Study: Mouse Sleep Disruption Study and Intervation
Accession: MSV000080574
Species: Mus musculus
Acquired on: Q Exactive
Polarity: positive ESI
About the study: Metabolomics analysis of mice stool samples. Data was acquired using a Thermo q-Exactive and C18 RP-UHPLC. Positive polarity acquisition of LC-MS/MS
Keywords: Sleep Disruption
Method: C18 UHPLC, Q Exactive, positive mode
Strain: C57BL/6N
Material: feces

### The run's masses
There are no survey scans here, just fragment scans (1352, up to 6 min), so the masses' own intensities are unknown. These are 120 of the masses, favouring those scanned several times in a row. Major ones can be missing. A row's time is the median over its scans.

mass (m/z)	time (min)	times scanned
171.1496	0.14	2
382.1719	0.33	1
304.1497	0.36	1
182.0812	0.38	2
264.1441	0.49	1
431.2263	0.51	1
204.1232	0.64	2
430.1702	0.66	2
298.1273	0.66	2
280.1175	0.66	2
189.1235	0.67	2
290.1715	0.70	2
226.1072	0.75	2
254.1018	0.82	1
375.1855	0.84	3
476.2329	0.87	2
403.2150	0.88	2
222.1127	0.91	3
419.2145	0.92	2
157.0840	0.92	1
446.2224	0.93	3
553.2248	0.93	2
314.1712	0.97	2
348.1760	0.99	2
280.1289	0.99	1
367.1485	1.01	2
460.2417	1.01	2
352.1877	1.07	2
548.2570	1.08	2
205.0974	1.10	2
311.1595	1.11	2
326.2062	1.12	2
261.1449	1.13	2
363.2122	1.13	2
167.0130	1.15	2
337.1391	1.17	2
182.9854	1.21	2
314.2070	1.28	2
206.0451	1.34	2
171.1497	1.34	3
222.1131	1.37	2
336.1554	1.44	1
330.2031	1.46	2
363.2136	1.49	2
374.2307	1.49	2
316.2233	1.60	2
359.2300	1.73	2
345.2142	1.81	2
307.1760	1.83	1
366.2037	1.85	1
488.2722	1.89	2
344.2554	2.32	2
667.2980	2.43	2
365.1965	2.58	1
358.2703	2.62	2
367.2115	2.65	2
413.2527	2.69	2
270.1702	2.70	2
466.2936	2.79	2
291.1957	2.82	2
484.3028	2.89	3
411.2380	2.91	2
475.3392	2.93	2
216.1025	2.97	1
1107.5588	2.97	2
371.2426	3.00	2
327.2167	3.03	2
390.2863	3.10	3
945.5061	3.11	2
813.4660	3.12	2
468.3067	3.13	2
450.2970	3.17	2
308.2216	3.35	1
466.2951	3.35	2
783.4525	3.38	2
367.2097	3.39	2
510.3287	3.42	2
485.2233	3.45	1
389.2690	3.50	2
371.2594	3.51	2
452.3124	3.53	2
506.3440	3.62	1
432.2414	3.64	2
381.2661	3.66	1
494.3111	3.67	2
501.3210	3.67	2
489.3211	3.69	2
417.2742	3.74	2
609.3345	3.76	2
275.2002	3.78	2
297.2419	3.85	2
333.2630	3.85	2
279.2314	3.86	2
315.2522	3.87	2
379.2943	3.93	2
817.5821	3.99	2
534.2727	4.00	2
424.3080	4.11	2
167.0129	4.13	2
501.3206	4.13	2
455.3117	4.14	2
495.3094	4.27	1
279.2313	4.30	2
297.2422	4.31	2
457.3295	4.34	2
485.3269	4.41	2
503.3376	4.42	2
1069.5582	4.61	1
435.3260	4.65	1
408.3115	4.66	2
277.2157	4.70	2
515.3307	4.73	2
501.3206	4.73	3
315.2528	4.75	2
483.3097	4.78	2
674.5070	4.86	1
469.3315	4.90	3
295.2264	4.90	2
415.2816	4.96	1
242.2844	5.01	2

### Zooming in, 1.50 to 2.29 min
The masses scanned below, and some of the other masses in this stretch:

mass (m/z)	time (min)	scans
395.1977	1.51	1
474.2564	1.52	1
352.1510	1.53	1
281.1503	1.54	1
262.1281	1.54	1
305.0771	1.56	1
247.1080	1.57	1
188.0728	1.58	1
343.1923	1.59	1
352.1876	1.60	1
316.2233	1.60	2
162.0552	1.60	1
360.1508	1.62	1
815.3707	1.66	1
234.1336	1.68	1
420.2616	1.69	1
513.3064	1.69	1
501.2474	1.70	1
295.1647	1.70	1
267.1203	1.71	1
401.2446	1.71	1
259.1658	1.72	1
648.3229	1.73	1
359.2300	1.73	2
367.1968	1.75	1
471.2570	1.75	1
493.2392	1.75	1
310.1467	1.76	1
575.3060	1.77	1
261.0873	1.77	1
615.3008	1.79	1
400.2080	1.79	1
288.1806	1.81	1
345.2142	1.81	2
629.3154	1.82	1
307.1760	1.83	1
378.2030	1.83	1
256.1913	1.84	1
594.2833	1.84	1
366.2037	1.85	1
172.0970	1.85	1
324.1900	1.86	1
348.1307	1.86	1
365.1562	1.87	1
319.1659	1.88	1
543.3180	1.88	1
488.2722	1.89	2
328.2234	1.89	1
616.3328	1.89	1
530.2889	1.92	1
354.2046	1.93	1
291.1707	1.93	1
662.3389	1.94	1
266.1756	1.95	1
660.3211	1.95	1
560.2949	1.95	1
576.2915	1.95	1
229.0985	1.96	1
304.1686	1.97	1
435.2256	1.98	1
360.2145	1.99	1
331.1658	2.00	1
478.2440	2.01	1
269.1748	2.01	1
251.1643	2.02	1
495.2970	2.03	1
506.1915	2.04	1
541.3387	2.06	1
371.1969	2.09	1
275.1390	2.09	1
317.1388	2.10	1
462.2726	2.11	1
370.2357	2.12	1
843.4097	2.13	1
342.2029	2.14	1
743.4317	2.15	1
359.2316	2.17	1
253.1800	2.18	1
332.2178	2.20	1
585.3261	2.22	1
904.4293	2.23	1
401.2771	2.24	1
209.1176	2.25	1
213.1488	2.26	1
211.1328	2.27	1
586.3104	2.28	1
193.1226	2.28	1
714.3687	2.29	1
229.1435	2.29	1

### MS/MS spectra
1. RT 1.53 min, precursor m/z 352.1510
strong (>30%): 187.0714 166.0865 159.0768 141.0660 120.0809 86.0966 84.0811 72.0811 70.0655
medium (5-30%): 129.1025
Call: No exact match. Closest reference: Glu-Val-Phe, CC(C)C(NC(=O)C(N)CCC(=O)O)C(=O)NC(Cc1ccccc1)C(=O)O ([M+H]+ 394.1973), shifted by -42.0470 (-C3H6). Likely C16H21N3O6, observed as [M+H]+. The link is tentative.
Fragment ions:
- m/z 187.0714 C7H11N2O4+ loss of C9H11NO2
- m/z 166.0865 C9H12NO2+ loss of C7H10N2O4
- m/z 159.0768 C6H11N2O3+ loss of C10H11NO3
- m/z 141.0660 C6H9N2O2+
- m/z 129.1025 C6H13N2O+
- m/z 120.0809 C8H10N+
- m/z 86.0966 C5H12N+
- m/z 84.0811 C5H10N+
- m/z 72.0811 C4H10N+
- m/z 70.0655 C4H8N+

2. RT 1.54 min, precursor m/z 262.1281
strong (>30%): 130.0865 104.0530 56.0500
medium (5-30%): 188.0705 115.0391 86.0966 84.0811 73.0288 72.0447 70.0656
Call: C11H20NO6+; most likely C11H19NO6 as [M+H]+. No structure assigned. This scan alone may not settle the call. Estimated probability 0.75.
Fragment ions:
- m/z 130.0865 C6H12NO2+ loss of C5H8O4
- m/z 115.0391 C5H7O3+ loss of C6H13NO3
- m/z 86.0966 C5H12N+ loss of C6H8O6
- m/z 84.0811 C5H10N+ loss of C6H10O6
- m/z 73.0288 C3H5O2+ loss of C8H15NO4
- m/z 72.0447 C3H6NO+ loss of C8H14O5
- m/z 70.0656 C4H8N+ loss of C7H12O6
- m/z 56.0500 C3H6N+

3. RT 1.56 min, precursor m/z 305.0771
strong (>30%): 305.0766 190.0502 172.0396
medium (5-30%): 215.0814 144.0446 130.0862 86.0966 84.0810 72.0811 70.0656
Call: C14H13N2O6+; most likely C14H12N2O6 as [M+H]+. No structure assigned. Estimated probability 0.96. Likely class: Carboxylic acids and derivatives.
Fragment ions:
- m/z 305.0766 C14H13N2O6+ (precursor)
- m/z 215.0814 C12H11N2O2+ loss of C2H2O4
- m/z 190.0502 C10H8NO3+ loss of C4H5NO3
- m/z 172.0396 C10H6NO2+ loss of C4H7NO4
- m/z 144.0446 C9H6NO+ loss of C5H7NO5
- m/z 70.0656 C4H8N+

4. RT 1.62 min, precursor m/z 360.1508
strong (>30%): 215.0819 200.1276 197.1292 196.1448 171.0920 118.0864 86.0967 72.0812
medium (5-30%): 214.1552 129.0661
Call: Low-mass fragments fit 118.0864 C5H12NO2+, 86.0967 C5H12N+, 72.0812 C4H10N+. Commonly read as 86.0967 (leucine or isoleucine immonium), though other structures fit. No confident formula. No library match.

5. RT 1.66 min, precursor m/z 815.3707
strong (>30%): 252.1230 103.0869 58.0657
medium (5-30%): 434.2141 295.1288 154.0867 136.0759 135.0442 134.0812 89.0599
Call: Low-mass fragments fit 134.0812 C5H12NO3+, 103.0869 C4H11N2O+, 89.0599 C4H9O2+, 58.0657 C3H8N+. No confident formula. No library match.

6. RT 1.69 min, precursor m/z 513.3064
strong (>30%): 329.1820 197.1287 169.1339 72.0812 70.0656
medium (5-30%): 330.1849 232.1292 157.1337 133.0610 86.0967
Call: C23H41N6O7+; most likely C23H40N6O7 as [M+H]+. No structure assigned. Estimated probability 0.97. Likely class: Polypeptides.
Candidates for C23H40N6O7 [M+H]+, with the chance of each:
- CCC(C)C(NC(=O)C(C)N)C(=O)N1CCCC1C(=O)NC(C(=O)NC(CC(N)=O)C(=O)O)C(C)C (in silico) 8%
- CC(C)CC(NC(=O)C(C)N)C(=O)N1CCCC1C(=O)NC(C(=O)NC(CC(N)=O)C(=O)O)C(C)C (in silico) 4%
- something else 88%
Fragment ions:
- m/z 329.1820 C14H25N4O5+ loss of C9H16N2O2
- m/z 232.1292 C9H18N3O4+
- m/z 197.1287 C10H17N2O2+
- m/z 169.1339 C9H17N2O+
- m/z 157.1337 C8H17N2O+
- m/z 133.0610 C4H9N2O3+
- m/z 86.0967 C5H12N+
- m/z 72.0812 C4H10N+
- m/z 70.0656 C4H8N+

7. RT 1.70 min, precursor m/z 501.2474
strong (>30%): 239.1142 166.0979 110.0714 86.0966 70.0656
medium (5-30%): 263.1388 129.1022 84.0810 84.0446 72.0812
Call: C24H33N6O6+; most likely C24H32N6O6 as [M+H]+. No structure assigned. Estimated probability 0.97. Likely class: Polypeptides.
Candidates for C24H32N6O6 [M+H]+, with the chance of each:
- CC(O)C(NC(=O)C(N)Cc1cnc[nH]1)C(=O)N1CCCC1C(=O)NC(Cc1ccccc1)C(=O)O (in silico) 21%
- something else 79%
Fragment ions:
- m/z 263.1388 C14H19N2O3+
- m/z 239.1142 C10H15N4O3+
- m/z 166.0979 C8H12N3O+
- m/z 129.1022 C6H13N2O+
- m/z 110.0714 C5H8N3+
- m/z 86.0966 C5H12N+
- m/z 84.0810 C5H10N+
- m/z 84.0446 C4H6NO+
- m/z 72.0812 C4H10N+
- m/z 70.0656 C4H8N+

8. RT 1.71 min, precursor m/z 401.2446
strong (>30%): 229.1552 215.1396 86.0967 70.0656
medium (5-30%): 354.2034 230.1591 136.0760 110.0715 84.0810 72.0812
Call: Low-mass fragments fit 86.0967 C5H12N+, 84.0810 C5H10N+, 72.0812 C4H10N+, 70.0656 C4H8N+. Commonly read as 86.0967 (leucine or isoleucine immonium), 70.0656 (proline immonium), though other structures fit. Ranked ion formulas (unconfirmed): C23H33N2O4+ 0.14. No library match.

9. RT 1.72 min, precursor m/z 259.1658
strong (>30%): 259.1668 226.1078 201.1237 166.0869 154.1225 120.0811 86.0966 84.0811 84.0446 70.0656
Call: C12H23N2O4+; most likely C12H22N2O4 as [M+H]+. No structure assigned. Estimated probability 0.96.
Fragment ions:
- m/z 259.1668 C12H23N2O4+ (precursor)
- m/z 201.1237 C9H17N2O3+ loss of C3H6O
- m/z 166.0869 C9H12NO2+
- m/z 154.1225 C9H16NO+ loss of C3H7NO3
- m/z 120.0811 C8H10N+
- m/z 86.0966 C5H12N+ loss of C7H11NO4
- m/z 84.0811 C5H10N+ loss of C7H13NO4
- m/z 84.0446 C4H6NO+ loss of C8H17NO3
- m/z 70.0656 C4H8N+ loss of C8H15NO4

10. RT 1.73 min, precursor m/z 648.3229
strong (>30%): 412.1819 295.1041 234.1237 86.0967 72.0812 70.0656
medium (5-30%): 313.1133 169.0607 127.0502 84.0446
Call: Low-mass fragments fit 169.0607 C7H9N2O3+, 86.0967 C5H12N+, 84.0446 C4H6NO+, 72.0812 C4H10N+, 70.0656 C4H8N+. Commonly read as 86.0967 (leucine or isoleucine immonium), 84.0446 (glutamate or glutamine fragment), 70.0656 (proline immonium), though other structures fit. No confident formula. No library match.

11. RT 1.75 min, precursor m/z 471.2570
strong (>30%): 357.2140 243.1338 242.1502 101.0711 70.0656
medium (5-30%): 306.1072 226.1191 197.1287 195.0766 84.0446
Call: C20H35N6O7+; most likely C20H34N6O7 as [M+H]+. No structure assigned. Estimated probability 1.00.
Candidates for C20H34N6O7 [M+H]+, with the chance of each:
- CC(C)CC(NC(=O)C(CCC(N)=O)NC(=O)C1CCCN1C(=O)C(N)CC(N)=O)C(=O)O (in silico) 9%
- CCC(C)C(NC(=O)C(CCC(N)=O)NC(=O)C1CCCN1C(=O)C(N)CC(N)=O)C(=O)O (in silico) 4%
- something else 87%
Fragment ions:
- m/z 357.2140 C16H29N4O5+ loss of C4H6N2O2
- m/z 242.1502 C11H20N3O3+
- m/z 226.1191 C10H16N3O3+
- m/z 197.1287 C10H17N2O2+
- m/z 195.0766 C9H11N2O3+
- m/z 101.0711 C4H9N2O+
- m/z 84.0446 C4H6NO+
- m/z 70.0656 C4H8N+

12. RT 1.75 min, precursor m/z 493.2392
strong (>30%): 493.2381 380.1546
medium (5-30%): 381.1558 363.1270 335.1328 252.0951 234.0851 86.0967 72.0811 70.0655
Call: Appears at about the same time as scan 11, and together they fit one molecule, C20H34N6O7, as [M+H]+ there and [M+Na]+ here. The ion is then C20H34N6NaO7+.
Candidates for C20H34N6O7 [M+Na]+, with the chance of each:
- CCC(C)C(NC(=O)C(CCC(N)=O)NC(=O)C1CCCN1C(=O)C(N)CC(N)=O)C(=O)O (in silico) 10%
- something else 90%
Fragment ions:
- m/z 493.2381 C20H34N6NaO7+ (precursor)
- m/z 363.1270 C14H20N4NaO6+ loss of C6H14N2O
- m/z 86.0967 C5H12N+
- m/z 72.0811 C4H10N+
- m/z 70.0655 C4H8N+

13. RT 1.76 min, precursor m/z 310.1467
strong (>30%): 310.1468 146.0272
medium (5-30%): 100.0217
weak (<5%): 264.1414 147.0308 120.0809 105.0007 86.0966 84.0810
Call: Best formula C16H23NO3S as [M+H]+; not identified further.
Fragment ions:
- m/z 310.1468 C16H24NO3S+ (precursor)
- m/z 146.0272 C5H8NO2S+ loss of C11H16O
- m/z 105.0007 C3H5O2S+
- m/z 100.0217 C4H6NS+

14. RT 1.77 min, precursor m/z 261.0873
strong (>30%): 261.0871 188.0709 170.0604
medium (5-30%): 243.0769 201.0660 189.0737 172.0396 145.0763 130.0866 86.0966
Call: Composition C13H13N2O4+; not identified further. Estimated probability 0.94.
Fragment ions:
- m/z 261.0871 C13H13N2O4+ (precursor)
- m/z 243.0769 C13H11N2O3+ loss of H2O
- m/z 201.0660 C11H9N2O2+ loss of C2H4O2
- m/z 188.0709 C11H10NO2+ loss of C2H3NO2
- m/z 172.0396 C10H6NO2+ loss of C3H7NO2
- m/z 170.0604 C11H8NO+ loss of C2H5NO3
- m/z 145.0763 C9H9N2+ loss of C4H4O4

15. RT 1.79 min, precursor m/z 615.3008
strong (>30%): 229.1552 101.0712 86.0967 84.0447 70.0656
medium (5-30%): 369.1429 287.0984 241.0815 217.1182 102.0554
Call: C26H43N6O11+; most likely C26H42N6O11 as [M+H]+. No structure assigned. Estimated probability 0.90.
Fragment ions:
- m/z 369.1429 C15H21N4O7+
- m/z 241.0815 C10H13N2O5+
- m/z 229.1552 C11H21N2O3+
- m/z 217.1182 C9H17N2O4+
- m/z 102.0554 C4H8NO2+
- m/z 101.0712 C4H9N2O+
- m/z 86.0967 C5H12N+
- m/z 84.0447 C4H6NO+
- m/z 70.0656 C4H8N+

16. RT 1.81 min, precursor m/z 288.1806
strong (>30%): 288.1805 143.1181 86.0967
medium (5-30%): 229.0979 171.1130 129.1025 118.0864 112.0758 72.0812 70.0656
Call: C14H26NO5+; most likely C14H25NO5 as [M+H]+. No structure assigned. This scan alone may not settle the call. Estimated probability 0.83.
Fragment ions:
- m/z 288.1805 C14H26NO5+ (precursor)
- m/z 118.0864 C5H12NO2+ loss of C9H14O3
- m/z 112.0758 C6H10NO+ loss of C8H16O4
- m/z 86.0967 C5H12N+
- m/z 72.0812 C4H10N+
- m/z 70.0656 C4H8N+

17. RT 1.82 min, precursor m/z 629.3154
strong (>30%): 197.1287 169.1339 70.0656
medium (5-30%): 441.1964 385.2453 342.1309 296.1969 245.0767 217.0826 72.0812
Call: C27H45N6O11+; most likely C27H44N6O11 as [M+H]+. No structure assigned. Estimated probability 0.98. Likely class: Polypeptides.
Candidates for C27H44N6O11 [M+H]+, with the chance of each:
- CC(NC(=O)C(NC(=O)C(NC(=O)C1CCCN1C(=O)C(CCC(=O)O)NC(=O)C(N)CC(=O)O)C(C)C)C(C)C)C(=O)O (in silico) 13%
- something else 87%
Fragment ions:
- m/z 342.1309 C14H20N3O7+
- m/z 296.1969 C15H26N3O3+
- m/z 197.1287 C10H17N2O2+
- m/z 169.1339 C9H17N2O+
- m/z 72.0812 C4H10N+
- m/z 70.0656 C4H8N+

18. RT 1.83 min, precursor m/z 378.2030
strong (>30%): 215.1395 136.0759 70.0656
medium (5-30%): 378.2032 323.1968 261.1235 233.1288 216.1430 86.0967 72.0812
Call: C19H28N3O5+; most likely C19H27N3O5 as [M+H]+. No structure assigned. Estimated probability 0.77.
Fragment ions:
- m/z 378.2032 C19H28N3O5+ (precursor)
- m/z 323.1968 C17H27N2O4+ loss of C2HNO
- m/z 261.1235 C14H17N2O3+ loss of C5H11NO2
- m/z 233.1288 C13H17N2O2+ loss of C6H11NO3
- m/z 215.1395 C10H19N2O3+ loss of C9H9NO2
- m/z 136.0759 C8H10NO+
- m/z 86.0967 C5H12N+
- m/z 72.0812 C4H10N+
- m/z 70.0656 C4H8N+

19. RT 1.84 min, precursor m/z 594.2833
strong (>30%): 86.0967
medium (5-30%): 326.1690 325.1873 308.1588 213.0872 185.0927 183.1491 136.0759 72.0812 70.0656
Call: Low-mass fragments fit 86.0967 C5H12N+, 72.0812 C4H10N+, 70.0656 C4H8N+. Commonly read as 86.0967 (leucine or isoleucine immonium), 70.0656 (proline immonium), though other structures fit. No confident formula. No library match.

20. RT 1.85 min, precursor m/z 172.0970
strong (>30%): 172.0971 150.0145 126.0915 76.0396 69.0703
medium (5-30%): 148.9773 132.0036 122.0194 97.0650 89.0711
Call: Composition C8H14NO3+; not identified further. Estimated probability 1.00. Likely class: Carboxylic acids and derivatives.
Fragment ions:
- m/z 172.0971 C8H14NO3+ (precursor)
- m/z 126.0915 C7H12NO+ loss of CH2O2
- m/z 97.0650 C6H9O+ loss of C2H5NO2
- m/z 76.0396 C2H6NO2+ loss of C6H8O
- m/z 69.0703 C5H9+ loss of C3H5NO3

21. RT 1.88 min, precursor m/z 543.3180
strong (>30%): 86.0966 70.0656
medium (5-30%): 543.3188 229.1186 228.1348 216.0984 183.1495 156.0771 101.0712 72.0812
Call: C24H43N6O8+; most likely C24H42N6O8 as [M+H]+. No structure assigned. Estimated probability 0.95. Likely class: Polypeptides.
Fragment ions:
- m/z 543.3188 C24H43N6O8+ (precursor)
- m/z 228.1348 C10H18N3O3+
- m/z 216.0984 C8H14N3O4+
- m/z 183.1495 C10H19N2O+
- m/z 156.0771 C6H10N3O2+
- m/z 101.0712 C4H9N2O+
- m/z 86.0966 C5H12N+
- m/z 72.0812 C4H10N+
- m/z 70.0656 C4H8N+

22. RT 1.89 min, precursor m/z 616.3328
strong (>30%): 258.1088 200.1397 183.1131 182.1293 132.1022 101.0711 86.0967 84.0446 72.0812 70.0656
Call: C26H46N7O10+; most likely C26H45N7O10 as [M+H]+. No structure assigned. Estimated probability 0.97. Likely class: Carboxylic acids and derivatives.
Fragment ions:
- m/z 200.1397 C9H18N3O2+
- m/z 183.1131 C9H15N2O2+
- m/z 182.1293 C9H16N3O+
- m/z 132.1022 C6H14NO2+
- m/z 101.0711 C4H9N2O+
- m/z 86.0967 C5H12N+
- m/z 84.0446 C4H6NO+
- m/z 72.0812 C4H10N+
- m/z 70.0656 C4H8N+

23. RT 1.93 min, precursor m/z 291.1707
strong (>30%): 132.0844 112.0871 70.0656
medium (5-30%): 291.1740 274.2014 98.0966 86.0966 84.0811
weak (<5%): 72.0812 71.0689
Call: Low-mass fragments fit 98.0966 C6H12N+, 86.0966 C5H12N+, 84.0811 C5H10N+, 70.0656 C4H8N+. Commonly read as 84.0811 (lysine or pipecolate immonium), 70.0656 (proline immonium), though other structures fit. No confident formula. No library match.

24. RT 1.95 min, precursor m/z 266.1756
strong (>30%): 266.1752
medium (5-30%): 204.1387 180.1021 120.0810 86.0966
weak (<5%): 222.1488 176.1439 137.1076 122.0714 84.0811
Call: Composition C15H24NO3+; not identified further. Estimated probability 0.98.
Fragment ions:
- m/z 266.1752 C15H24NO3+ (precursor)
- m/z 222.1488 C13H20NO2+ loss of C2H4O
- m/z 204.1387 C13H18NO+ loss of C2H6O2
- m/z 180.1021 C10H14NO2+ loss of C5H10O
- m/z 176.1439 C12H18N+ loss of C3H6O3
- m/z 120.0810 C8H10N+ loss of C7H14O3
- m/z 86.0966 C5H12N+ loss of C10H12O3
- m/z 84.0811 C5H10N+ loss of C10H14O3

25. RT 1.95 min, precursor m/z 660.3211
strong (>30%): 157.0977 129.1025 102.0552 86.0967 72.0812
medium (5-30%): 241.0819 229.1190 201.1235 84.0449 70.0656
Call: C27H46N7O12+; most likely C27H45N7O12 as [M+H]+. No structure assigned. Estimated probability 0.99. Likely class: Carboxylic acids and derivatives.
Fragment ions:
- m/z 201.1235 C9H17N2O3+
- m/z 157.0977 C7H13N2O2+
- m/z 129.1025 C6H13N2O+
- m/z 102.0552 C4H8NO2+
- m/z 86.0967 C5H12N+
- m/z 84.0449 C4H6NO+
- m/z 72.0812 C4H10N+
- m/z 70.0656 C4H8N+

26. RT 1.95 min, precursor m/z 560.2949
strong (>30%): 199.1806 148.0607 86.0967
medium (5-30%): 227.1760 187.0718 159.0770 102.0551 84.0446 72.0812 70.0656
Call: C24H42N5O10+; most likely C24H41N5O10 as [M+H]+. No structure assigned. Estimated probability 0.99. Likely class: Polypeptides.
Fragment ions:
- m/z 227.1760 C12H23N2O2+
- m/z 199.1806 C11H23N2O+
- m/z 187.0718 C7H11N2O4+
- m/z 159.0770 C6H11N2O3+
- m/z 148.0607 C5H10NO4+
- m/z 102.0551 C4H8NO2+
- m/z 86.0967 C5H12N+
- m/z 84.0446 C4H6NO+
- m/z 72.0812 C4H10N+
- m/z 70.0656 C4H8N+

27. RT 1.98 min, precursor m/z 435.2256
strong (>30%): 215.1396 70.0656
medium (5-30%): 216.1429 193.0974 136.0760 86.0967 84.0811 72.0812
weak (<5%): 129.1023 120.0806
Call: C21H31N4O6+; most likely C21H30N4O6 as [M+H]+. No structure assigned. Estimated probability 0.97. Likely class: Polypeptides.
Candidates for C21H30N4O6 [M+H]+, with the chance of each:
- CC(C)C(NC(=O)C1CCCN1C(=O)C(Cc1ccc(O)cc1)NC(=O)CN)C(=O)O (in silico) 21%
- something else 79%
Fragment ions:
- m/z 215.1396 C10H19N2O3+
- m/z 193.0974 C10H13N2O2+
- m/z 136.0760 C8H10NO+
- m/z 129.1023 C6H13N2O+
- m/z 120.0806 C8H10N+
- m/z 86.0967 C5H12N+
- m/z 84.0811 C5H10N+
- m/z 72.0812 C4H10N+
- m/z 70.0656 C4H8N+

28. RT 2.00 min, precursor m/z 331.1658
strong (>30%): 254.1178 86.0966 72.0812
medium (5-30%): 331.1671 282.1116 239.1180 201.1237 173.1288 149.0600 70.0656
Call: Ranked ion formulas (unconfirmed): C18H23N2O4+ 0.76. Top candidate: [M+H]+ of C18H22N2O4. Assuming C18H23N2O4+: fragments: 282.1116 C17H16NO3+, 254.1178 C16H16NO2+, 239.1180 C15H15N2O+, 201.1237 C9H17N2O3+, 173.1288 C8H17N2O2+, 149.0600 C9H9O2+, 86.0966 C5H12N+, 72.0812 C4H10N+, 70.0656 C4H8N+. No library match.

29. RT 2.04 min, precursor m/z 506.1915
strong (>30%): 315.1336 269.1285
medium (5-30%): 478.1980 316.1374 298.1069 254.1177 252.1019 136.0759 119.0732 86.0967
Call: C27H28N3O7+; most likely C27H27N3O7 as [M+H]+. No structure assigned. Estimated probability 0.99. Likely class: Carboxylic acids and derivatives.
Candidates for C27H27N3O7 [M+H]+, with the chance of each:
- NC1Cc2ccc(O)c(c2)Oc2ccc(cc2)CC(C(=O)O)NC(=O)C(Cc2ccc(O)cc2)NC1=O (in silico) 14%
- NC1Cc2ccc(cc2)Oc2cc(ccc2O)CC(C(=O)O)N=C(O)C(Cc2ccc(O)cc2)N=C1O (in silico) 3%
- something else 83%
Fragment ions:
- m/z 478.1980 C26H28N3O6+ loss of CO
- m/z 315.1336 C17H19N2O4+ loss of C10H9NO3
- m/z 298.1069 C17H16NO4+
- m/z 269.1285 C16H17N2O2+
- m/z 254.1177 C16H16NO2+
- m/z 252.1019 C16H14NO2+
- m/z 136.0759 C8H10NO+
- m/z 119.0732 C8H9N+•
- m/z 86.0967 C5H12N+

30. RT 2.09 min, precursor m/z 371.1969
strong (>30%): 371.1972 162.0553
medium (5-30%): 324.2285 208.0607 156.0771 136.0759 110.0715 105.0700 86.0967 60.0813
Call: Tentative composition C21H27N2O4+. This scan alone may not settle the call. Estimated probability 0.71.
Candidates for C21H27N2O4 [M]+, with the chance of each:
- C[N+](C)(C)C(Cc1ccc(O)cc1)C(=O)NC(Cc1ccccc1)C(=O)O (in silico) 14%
- something else 86%
Fragment ions:
- m/z 371.1972 C21H27N2O4+ (precursor)
- m/z 208.0607 C10H10NO4+ loss of C11H17N
- m/z 162.0553 C9H8NO2+
- m/z 136.0759 C8H10NO+
- m/z 105.0700 C8H9+
- m/z 86.0967 C5H12N+
- m/z 60.0813 C3H10N+

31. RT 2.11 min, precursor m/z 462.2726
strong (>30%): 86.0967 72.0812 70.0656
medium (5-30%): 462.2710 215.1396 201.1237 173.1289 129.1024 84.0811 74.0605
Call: Low-mass fragments fit 86.0967 C5H12N+, 84.0811 C5H10N+, 74.0605 C3H8NO+, 72.0812 C4H10N+, 70.0656 C4H8N+. Commonly read as 86.0967 (leucine or isoleucine immonium), 84.0811 (lysine or pipecolate immonium), 70.0656 (proline immonium), though other structures fit. No confident formula. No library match.

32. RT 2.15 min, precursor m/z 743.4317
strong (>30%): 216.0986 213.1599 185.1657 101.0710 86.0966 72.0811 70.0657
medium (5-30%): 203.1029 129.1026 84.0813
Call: Low-mass fragments fit 101.0710 C4H9N2O+, 86.0966 C5H12N+, 84.0813 C5H10N+, 72.0811 C4H10N+, 70.0657 C4H8N+. Commonly read as 86.0966 (leucine or isoleucine immonium), 84.0813 (lysine or pipecolate immonium), 70.0657 (proline immonium), though other structures fit. No confident formula. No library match.

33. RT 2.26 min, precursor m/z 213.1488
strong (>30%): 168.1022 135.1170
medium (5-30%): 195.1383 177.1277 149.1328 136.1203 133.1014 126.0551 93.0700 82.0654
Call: C12H21O3+; most likely C12H20O3 as [M+H]+. No structure assigned. Estimated probability 0.98.
Candidates for C12H20O3 [M+H]+, with the chance of each:
- cucurbic acid, CCC=CCC1C(O)CCC1CC(=O)O 39%
- something else 61%
Fragment ions:
- m/z 195.1383 C12H19O2+ loss of H2O
- m/z 177.1277 C12H17O+ loss of 2 H2O
- m/z 149.1328 C11H17+ loss of CH2O2 + H2O
- m/z 135.1170 C10H15+ loss of C2H6O3
- m/z 133.1014 C10H13+
- m/z 93.0700 C7H9+ loss of C5H12O3

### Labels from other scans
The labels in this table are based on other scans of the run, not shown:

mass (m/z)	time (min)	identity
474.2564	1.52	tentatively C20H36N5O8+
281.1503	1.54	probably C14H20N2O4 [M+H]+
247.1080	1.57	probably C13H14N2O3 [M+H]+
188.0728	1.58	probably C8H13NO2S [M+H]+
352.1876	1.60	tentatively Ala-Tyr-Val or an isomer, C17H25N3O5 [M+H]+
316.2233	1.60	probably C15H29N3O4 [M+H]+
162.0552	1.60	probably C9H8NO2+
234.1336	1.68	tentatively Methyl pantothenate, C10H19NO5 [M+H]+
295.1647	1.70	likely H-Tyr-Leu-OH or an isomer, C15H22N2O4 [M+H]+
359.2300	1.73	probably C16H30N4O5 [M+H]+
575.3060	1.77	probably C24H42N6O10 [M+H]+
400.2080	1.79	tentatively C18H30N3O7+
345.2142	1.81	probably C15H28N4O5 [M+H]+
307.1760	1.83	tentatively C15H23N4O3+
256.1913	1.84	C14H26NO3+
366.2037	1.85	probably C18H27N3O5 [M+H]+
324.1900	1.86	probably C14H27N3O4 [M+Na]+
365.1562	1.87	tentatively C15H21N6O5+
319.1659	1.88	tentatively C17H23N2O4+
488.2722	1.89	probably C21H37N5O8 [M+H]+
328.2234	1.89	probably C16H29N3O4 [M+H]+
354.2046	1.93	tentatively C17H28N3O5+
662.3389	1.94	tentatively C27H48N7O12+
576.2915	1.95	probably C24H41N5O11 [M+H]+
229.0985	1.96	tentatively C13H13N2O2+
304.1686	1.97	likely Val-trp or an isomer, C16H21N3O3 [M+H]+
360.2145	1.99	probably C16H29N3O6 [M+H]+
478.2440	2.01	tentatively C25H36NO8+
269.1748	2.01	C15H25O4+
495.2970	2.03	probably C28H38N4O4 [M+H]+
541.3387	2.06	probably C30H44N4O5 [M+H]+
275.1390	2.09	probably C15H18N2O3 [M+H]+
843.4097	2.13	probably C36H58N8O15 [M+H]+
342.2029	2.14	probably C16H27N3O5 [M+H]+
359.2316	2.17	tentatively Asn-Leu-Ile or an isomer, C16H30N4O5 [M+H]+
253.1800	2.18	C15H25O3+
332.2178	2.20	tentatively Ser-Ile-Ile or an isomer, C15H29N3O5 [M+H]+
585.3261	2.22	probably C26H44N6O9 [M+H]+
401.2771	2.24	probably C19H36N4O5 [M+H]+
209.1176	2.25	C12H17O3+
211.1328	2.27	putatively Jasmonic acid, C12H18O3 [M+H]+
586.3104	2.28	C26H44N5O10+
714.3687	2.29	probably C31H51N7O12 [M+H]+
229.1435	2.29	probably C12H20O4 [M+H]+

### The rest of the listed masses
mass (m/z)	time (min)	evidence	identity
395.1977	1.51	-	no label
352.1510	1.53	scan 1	probably C16H21N3O6 [M+H]+
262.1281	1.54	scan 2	probably C11H19NO6 [M+H]+
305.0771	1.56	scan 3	probably C14H12N2O6 [M+H]+
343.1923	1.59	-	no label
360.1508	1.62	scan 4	no label
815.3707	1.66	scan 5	no label
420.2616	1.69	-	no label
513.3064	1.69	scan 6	probably C23H40N6O7 [M+H]+
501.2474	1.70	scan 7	probably C24H32N6O6 [M+H]+
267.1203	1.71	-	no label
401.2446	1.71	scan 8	no label
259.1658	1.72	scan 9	probably C12H22N2O4 [M+H]+
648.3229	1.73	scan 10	no label
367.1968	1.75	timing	probably [M+Na]+ of the molecule that gives 345.2142 (C15H28N4O5)
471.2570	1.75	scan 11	probably C20H34N6O7 [M+H]+
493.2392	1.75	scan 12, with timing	probably [M+Na]+ of the molecule that gives 471.2570 (C20H34N6O7)
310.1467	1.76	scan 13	probably C16H23NO3S [M+H]+
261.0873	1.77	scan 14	C13H13N2O4+
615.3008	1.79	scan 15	probably C26H42N6O11 [M+H]+
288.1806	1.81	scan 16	probably C14H25NO5 [M+H]+
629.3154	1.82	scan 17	probably C27H44N6O11 [M+H]+
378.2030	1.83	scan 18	probably C19H27N3O5 [M+H]+
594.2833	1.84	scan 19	no label
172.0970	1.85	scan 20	C8H14NO3+
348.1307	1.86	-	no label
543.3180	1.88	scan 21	probably C24H42N6O8 [M+H]+
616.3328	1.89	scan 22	probably C26H45N7O10 [M+H]+
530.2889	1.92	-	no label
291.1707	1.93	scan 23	no label
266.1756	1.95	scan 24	C15H24NO3+
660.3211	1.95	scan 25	probably C27H45N7O12 [M+H]+
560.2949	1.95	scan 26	probably C24H41N5O10 [M+H]+
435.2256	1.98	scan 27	probably C21H30N4O6 [M+H]+
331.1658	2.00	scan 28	no label
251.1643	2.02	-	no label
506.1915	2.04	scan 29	probably C27H27N3O7 [M+H]+
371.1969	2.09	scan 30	tentatively C21H27N2O4+
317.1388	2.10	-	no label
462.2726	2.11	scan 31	no label
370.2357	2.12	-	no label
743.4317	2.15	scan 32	no label
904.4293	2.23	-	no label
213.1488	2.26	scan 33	probably C12H20O3 [M+H]+
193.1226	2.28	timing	probably [M+H-H2O]+ of the molecule that gives 211.1328 (putatively Jasmonic acid)

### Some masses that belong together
- At 1.75 min, 2 masses probably come from one molecule, C20H34N6O7: 471.2570 [M+H]+ and 493.2392 [M+Na]+.
- At 1.81 min, 2 masses probably come from one molecule, C15H28N4O5: 345.2142 [M+H]+ and 367.1968 [M+Na]+.
- At 2.27 min, 2 masses probably come from one molecule, putatively Jasmonic acid (C12H18O3): 211.1328 [M+H]+ and 193.1226 [M+H-H2O]+.